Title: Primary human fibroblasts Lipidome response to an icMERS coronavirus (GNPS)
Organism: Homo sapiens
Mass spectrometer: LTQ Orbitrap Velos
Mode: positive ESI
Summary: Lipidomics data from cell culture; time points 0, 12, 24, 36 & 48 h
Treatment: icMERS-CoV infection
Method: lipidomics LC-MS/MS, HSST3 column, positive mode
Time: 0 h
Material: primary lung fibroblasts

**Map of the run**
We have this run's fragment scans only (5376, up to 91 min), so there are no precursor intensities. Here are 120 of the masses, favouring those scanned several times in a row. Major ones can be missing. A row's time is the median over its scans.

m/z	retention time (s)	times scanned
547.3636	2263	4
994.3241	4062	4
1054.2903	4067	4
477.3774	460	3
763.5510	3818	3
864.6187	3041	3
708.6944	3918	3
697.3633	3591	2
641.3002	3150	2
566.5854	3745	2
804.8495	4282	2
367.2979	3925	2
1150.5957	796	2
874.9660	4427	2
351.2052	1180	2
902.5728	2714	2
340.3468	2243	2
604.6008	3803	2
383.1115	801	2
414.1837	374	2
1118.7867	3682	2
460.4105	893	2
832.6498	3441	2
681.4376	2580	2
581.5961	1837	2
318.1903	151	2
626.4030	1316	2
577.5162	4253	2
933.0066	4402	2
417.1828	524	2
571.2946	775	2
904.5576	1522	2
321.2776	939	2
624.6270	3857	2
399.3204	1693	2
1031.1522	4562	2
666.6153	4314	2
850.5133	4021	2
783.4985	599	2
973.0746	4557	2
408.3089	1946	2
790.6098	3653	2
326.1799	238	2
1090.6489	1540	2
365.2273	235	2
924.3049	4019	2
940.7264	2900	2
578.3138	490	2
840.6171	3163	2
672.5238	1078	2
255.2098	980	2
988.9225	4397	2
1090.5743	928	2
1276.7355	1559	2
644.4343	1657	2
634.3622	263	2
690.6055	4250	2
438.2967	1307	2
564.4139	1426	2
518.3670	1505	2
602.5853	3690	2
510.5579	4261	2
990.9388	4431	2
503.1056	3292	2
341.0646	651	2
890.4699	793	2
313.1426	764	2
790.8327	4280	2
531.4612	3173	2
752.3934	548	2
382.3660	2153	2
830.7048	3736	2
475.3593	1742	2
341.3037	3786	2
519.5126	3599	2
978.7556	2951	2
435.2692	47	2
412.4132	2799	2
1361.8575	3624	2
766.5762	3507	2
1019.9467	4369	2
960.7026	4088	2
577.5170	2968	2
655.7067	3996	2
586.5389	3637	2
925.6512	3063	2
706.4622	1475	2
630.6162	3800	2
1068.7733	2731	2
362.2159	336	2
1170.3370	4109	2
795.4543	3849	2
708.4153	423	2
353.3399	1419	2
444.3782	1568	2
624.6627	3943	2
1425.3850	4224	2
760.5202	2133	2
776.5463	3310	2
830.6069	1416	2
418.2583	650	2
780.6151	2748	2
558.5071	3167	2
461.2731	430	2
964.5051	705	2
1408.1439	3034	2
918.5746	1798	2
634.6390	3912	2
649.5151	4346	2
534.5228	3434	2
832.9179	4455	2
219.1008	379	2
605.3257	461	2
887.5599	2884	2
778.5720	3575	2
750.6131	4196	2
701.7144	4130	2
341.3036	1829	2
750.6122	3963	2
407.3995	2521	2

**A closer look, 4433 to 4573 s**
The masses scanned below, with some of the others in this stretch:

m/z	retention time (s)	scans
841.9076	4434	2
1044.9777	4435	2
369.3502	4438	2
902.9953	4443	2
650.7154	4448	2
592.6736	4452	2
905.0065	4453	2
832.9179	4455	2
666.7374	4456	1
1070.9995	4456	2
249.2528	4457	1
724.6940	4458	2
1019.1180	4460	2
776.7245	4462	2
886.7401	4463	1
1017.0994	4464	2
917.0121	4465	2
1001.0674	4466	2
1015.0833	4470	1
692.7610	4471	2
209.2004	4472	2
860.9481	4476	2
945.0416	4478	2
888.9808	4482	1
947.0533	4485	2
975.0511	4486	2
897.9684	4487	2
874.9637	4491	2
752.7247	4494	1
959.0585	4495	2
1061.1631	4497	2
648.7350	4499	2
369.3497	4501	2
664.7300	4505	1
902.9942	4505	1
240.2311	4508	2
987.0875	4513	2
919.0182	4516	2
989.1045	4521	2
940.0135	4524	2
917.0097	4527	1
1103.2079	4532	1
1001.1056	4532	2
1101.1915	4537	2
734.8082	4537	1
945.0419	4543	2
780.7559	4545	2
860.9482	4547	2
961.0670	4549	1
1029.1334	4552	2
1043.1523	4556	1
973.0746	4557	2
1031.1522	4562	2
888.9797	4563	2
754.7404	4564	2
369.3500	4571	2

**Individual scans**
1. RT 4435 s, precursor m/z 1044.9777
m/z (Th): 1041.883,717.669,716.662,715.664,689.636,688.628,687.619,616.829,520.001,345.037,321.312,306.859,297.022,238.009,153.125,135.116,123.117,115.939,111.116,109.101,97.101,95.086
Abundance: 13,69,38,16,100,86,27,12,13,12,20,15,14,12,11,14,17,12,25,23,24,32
Ion formula probably C67H128NO6+. The selected precursor is its M+2 isotope peak.

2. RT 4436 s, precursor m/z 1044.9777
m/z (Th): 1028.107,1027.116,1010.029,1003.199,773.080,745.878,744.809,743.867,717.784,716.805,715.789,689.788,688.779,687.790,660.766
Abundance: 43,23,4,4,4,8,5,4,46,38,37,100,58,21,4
Ion formula probably C67H128NO6+. The selected precursor is its M+2 isotope peak. Confidence 0.81.

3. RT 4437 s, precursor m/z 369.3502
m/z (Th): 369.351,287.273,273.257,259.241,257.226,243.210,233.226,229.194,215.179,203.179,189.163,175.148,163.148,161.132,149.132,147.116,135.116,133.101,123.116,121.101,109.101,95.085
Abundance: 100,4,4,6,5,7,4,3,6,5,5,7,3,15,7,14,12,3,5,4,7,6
The ion is C27H45+. Confidence 1.00.
Annotated peaks: 369.351 = precursor; 287.273 = C21H35+ (loss of C6H10); 273.257 = C20H33+ (loss of C7H12); 259.241 = C19H31+; 257.226 = C19H29+; 243.210 = C18H27+; 233.226 = C17H29+; 229.194 = C17H25+; 215.179 = C16H23+; 203.179 = C15H23+; 189.163 = C14H21+; 175.148 = C13H19+; 163.148 = C12H19+; 161.132 = C12H17+; 149.132 = C11H17+; 147.116 = C11H15+; 135.116 = C10H15+; 133.101 = C10H13+; 123.116 = C9H15+; 121.101 = C9H13+; 109.101 = C8H13+; 95.085 = C7H11+

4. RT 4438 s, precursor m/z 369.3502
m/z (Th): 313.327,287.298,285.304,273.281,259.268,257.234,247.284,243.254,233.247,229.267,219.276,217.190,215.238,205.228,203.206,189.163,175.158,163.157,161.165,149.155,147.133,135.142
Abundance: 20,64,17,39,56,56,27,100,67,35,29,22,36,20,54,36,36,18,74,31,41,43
The ion is C27H45+. A better scan would help confirm this. Some main peaks are unassigned, so the spectrum may be mixed.

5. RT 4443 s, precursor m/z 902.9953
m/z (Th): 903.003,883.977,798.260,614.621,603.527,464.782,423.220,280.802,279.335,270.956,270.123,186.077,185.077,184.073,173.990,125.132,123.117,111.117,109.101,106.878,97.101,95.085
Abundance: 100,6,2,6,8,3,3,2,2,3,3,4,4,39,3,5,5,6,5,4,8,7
Fragments with one fitting formula: 125.132 C9H17+, 123.117 C9H15+, 111.117 C8H15+, 109.101 C8H13+, 97.101 C7H13+, 95.085 C7H11+. No confident formula. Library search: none.

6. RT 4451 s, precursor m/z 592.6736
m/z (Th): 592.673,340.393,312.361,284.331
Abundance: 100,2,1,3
The ion is C41H86N+. Confidence 0.98.
Structure candidates for C41H85N [M+H]+, most likely first: N-methyl-N-octadecyl-4-octyltetradecan-1-amine, CCCCCCCCCCCCCCCCCCN(C)CCCC(CCCCCCCC)CCCCCCCCCC: 7%; N-methyl-N-octadecyldocosan-1-amine, CCCCCCCCCCCCCCCCCCCCCCN(C)CCCCCCCCCCCCCCCCCC: 5%; something else: 88%
Annotated peaks: 592.673 = precursor; 340.393 = C23H50N+; 312.361 = C21H46N+; 284.331 = C19H42N+

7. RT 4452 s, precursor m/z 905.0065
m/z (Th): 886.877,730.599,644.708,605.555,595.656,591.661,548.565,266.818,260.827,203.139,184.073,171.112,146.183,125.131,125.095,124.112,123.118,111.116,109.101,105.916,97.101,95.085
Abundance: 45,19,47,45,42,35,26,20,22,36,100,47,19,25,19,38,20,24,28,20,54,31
Fragments with one fitting formula: 171.112 C8H15N2O2+, 124.112 C8H14N+, 111.116 C8H15+, 109.101 C8H13+, 97.101 C7H13+, 95.085 C7H11+. No confident formula. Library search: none.

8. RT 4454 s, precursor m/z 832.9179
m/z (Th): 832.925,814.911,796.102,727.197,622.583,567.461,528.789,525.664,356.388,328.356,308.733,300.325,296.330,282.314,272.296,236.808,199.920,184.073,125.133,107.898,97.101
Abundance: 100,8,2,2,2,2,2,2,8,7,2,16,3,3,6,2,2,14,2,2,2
Neutral losses: H2O to 814.911. Fragments with one fitting formula: 97.101 C7H13+. No confident formula. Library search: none.

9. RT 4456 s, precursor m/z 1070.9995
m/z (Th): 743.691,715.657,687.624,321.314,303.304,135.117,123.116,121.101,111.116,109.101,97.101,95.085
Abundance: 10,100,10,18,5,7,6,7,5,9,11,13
Likely formula C69H128O6 ([M+NH4]+, ion C69H132NO6+). Confidence 0.98.
Annotated peaks: 743.691 = C49H91O4+; 715.657 = C47H87O4+; 687.624 = C45H83O4+; 321.314 = C22H41O+; 303.304 = C22H39+; 135.117 = C10H15+; 123.116 = C9H15+; 121.101 = C9H13+; 111.116 = C8H15+; 109.101 = C8H13+; 97.101 = C7H13+; 95.085 = C7H11+

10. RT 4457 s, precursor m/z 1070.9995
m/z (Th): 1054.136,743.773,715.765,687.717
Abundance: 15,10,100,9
Likely formula C69H128O6 ([M+NH4]+, ion C69H132NO6+). A better scan would help confirm this. Confidence 0.93.
Annotated peaks: 715.765 = C50H99O+

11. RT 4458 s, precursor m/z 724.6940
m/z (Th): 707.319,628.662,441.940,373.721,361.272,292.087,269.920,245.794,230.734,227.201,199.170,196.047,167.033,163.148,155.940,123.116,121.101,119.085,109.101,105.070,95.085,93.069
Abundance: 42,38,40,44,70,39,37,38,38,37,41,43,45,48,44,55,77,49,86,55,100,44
Ion formula probably C49H90NO2+.

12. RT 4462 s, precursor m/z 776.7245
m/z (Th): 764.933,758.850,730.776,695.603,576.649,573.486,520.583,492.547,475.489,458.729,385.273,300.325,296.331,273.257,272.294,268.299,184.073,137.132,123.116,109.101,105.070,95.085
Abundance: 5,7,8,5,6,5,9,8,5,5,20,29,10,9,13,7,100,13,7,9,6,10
Fragments with one fitting formula: 137.132 C10H17+, 123.116 C9H15+, 109.101 C8H13+, 105.070 C8H9+, 95.085 C7H11+. No confident formula. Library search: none.

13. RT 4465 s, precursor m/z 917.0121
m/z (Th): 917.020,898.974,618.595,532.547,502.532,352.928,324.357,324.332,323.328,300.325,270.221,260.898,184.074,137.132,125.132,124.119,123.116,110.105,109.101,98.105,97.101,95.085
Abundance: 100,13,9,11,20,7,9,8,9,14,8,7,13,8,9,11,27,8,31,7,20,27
Fragments with one fitting formula: 137.132 C10H17+, 125.132 C9H17+, 123.116 C9H15+, 109.101 C8H13+, 97.101 C7H13+, 95.085 C7H11+. No confident formula. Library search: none.

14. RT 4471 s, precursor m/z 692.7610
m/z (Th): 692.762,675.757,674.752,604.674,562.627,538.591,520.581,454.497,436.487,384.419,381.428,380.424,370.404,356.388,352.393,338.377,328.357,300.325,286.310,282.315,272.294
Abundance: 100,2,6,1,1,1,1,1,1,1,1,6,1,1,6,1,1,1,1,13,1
Reads as inorganic or metal-containing ion. A better scan would help confirm this. Confidence 0.78.

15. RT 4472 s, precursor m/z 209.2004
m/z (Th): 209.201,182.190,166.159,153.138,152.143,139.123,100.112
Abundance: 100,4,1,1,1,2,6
Likely formula C13H24N2 ([M+H]+, ion C13H25N2+). Confidence 0.82.
Annotated peaks: 209.201 = precursor; 182.190 = C12H24N+ (loss of HCN); 166.159 = C11H20N+ (loss of C2H5N); 153.138 = C9H17N2+ (loss of C4H8); 152.143 = C10H18N+ (loss of C3H7N); 139.123 = C8H15N2+ (loss of C5H10); 100.112 = C6H14N+

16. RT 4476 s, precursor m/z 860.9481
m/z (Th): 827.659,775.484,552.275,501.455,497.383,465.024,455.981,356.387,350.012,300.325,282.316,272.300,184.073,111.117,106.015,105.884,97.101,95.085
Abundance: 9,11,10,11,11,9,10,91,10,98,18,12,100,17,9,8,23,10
Fragments with one fitting formula: 97.101 C7H13+, 95.085 C7H11+. No confident formula. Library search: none.

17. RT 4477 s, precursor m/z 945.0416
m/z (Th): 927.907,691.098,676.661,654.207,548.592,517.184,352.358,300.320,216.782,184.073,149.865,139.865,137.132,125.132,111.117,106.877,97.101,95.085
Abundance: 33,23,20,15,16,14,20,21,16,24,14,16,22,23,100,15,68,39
Fragments with one fitting formula: 137.132 C10H17+, 125.132 C9H17+, 111.117 C8H15+, 97.101 C7H13+, 95.085 C7H11+. No confident formula. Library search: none.

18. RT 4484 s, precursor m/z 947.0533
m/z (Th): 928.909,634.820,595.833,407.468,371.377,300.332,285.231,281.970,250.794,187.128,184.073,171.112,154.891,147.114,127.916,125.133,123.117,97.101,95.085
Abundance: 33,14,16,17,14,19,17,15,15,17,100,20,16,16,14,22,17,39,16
Fragments with one fitting formula: 171.112 C8H15N2O2+, 123.117 C9H15+, 97.101 C7H13+, 95.085 C7H11+. No confident formula. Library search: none.

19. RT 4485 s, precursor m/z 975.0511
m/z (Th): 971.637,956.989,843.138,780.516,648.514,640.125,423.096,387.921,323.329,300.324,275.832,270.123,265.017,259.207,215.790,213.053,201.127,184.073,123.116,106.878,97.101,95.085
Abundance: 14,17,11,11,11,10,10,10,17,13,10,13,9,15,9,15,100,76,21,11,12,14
Fragments with one fitting formula: 123.116 C9H15+, 97.101 C7H13+, 95.085 C7H11+. No confident formula. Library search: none.

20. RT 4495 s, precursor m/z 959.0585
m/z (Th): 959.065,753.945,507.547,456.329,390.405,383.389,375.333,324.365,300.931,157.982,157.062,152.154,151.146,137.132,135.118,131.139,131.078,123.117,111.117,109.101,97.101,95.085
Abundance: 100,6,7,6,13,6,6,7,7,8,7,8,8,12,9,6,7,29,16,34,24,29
Fragments with one fitting formula: 137.132 C10H17+, 123.117 C9H15+, 111.117 C8H15+, 109.101 C8H13+, 97.101 C7H13+, 95.085 C7H11+. No confident formula. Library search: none.

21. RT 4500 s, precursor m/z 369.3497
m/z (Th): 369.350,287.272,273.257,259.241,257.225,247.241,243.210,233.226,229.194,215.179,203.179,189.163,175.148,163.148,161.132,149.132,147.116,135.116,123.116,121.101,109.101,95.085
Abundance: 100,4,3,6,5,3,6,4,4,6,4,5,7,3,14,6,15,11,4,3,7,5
The ion is C27H45+. Confidence 1.00. Likely class: Steroids and steroid derivatives.
Annotated peaks: 369.350 = precursor; 287.272 = C21H35+ (loss of C6H10); 273.257 = C20H33+ (loss of C7H12); 259.241 = C19H31+; 257.225 = C19H29+; 247.241 = C18H31+; 243.210 = C18H27+; 233.226 = C17H29+; 229.194 = C17H25+; 215.179 = C16H23+; 203.179 = C15H23+; 189.163 = C14H21+; 175.148 = C13H19+; 163.148 = C12H19+; 161.132 = C12H17+; 149.132 = C11H17+; 147.116 = C11H15+; 135.116 = C10H15+; 123.116 = C9H15+; 121.101 = C9H13+; 109.101 = C8H13+; 95.085 = C7H11+

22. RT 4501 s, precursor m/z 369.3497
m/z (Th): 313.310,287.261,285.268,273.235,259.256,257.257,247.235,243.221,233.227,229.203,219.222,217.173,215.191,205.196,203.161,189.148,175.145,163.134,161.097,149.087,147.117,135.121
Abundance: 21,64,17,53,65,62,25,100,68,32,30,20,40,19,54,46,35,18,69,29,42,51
The ion is C27H45+. A better scan would help confirm this. Some main peaks are unassigned, so the spectrum may be mixed.

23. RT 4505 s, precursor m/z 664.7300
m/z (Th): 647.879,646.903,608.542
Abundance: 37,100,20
Reads as inorganic or metal-containing ion. Confidence 0.80.

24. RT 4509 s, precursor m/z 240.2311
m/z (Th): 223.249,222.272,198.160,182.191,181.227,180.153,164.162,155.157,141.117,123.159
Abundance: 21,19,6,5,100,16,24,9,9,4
The ion is C15H30NO+. A better scan would help confirm this. Some main peaks are unassigned, so the spectrum may be mixed.

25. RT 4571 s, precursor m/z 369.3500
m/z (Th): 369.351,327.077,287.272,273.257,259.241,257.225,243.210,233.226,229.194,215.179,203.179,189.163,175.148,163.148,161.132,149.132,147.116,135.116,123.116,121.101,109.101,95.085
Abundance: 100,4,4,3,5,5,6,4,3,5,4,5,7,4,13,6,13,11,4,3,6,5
The ion is C27H45+. Confidence 1.00. Likely class: Steroids and steroid derivatives.
Annotated peaks: 369.351 = precursor; 287.272 = C21H35+ (loss of C6H10); 273.257 = C20H33+ (loss of C7H12); 259.241 = C19H31+; 257.225 = C19H29+; 243.210 = C18H27+; 233.226 = C17H29+; 229.194 = C17H25+; 215.179 = C16H23+; 203.179 = C15H23+; 189.163 = C14H21+; 175.148 = C13H19+; 163.148 = C12H19+; 161.132 = C12H17+; 149.132 = C11H17+; 147.116 = C11H15+; 135.116 = C10H15+; 123.116 = C9H15+; 121.101 = C9H13+; 109.101 = C8H13+; 95.085 = C7H11+

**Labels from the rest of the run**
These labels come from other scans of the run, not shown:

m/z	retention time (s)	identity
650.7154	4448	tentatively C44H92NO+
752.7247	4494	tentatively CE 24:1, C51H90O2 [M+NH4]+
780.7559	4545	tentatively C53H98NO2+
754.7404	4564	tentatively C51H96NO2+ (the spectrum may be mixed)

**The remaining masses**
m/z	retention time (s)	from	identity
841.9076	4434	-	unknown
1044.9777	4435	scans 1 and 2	perhaps an isotope peak of C67H128NO6+
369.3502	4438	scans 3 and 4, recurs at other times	C27H45+ (perhaps background, or a peak's tail)
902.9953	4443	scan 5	unknown
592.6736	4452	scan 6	C41H86N+
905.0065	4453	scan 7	unknown
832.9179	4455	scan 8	unknown
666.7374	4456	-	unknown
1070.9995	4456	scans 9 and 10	probably C69H128O6 [M+NH4]+
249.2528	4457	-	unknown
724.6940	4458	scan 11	tentatively C49H90NO2+
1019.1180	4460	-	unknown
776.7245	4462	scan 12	unknown
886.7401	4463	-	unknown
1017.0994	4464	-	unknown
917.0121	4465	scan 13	unknown
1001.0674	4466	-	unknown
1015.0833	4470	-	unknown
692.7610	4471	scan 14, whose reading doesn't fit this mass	unknown
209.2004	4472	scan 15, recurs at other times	probably C13H24N2 [M+H]+ (perhaps background, or a peak's tail)
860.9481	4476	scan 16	unknown
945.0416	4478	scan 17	unknown
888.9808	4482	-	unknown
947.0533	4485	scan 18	unknown
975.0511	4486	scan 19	unknown
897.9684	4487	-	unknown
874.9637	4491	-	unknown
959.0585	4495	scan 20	unknown
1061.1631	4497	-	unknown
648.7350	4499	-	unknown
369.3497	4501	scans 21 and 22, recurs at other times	C27H45+ (perhaps background, or a peak's tail)
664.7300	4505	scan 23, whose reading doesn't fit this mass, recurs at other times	unknown (perhaps background, or a peak's tail)
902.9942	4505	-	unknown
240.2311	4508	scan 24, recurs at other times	probably C15H30NO+ (the spectrum may be mixed) (perhaps background, or a peak's tail)
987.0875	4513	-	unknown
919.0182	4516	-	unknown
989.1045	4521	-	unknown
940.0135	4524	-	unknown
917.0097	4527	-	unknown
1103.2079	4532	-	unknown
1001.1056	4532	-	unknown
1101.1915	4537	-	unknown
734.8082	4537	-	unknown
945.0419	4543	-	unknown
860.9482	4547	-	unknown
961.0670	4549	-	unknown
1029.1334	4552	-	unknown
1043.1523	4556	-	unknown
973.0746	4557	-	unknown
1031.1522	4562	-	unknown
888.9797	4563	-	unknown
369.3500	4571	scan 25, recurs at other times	C27H45+ (perhaps background, or a peak's tail)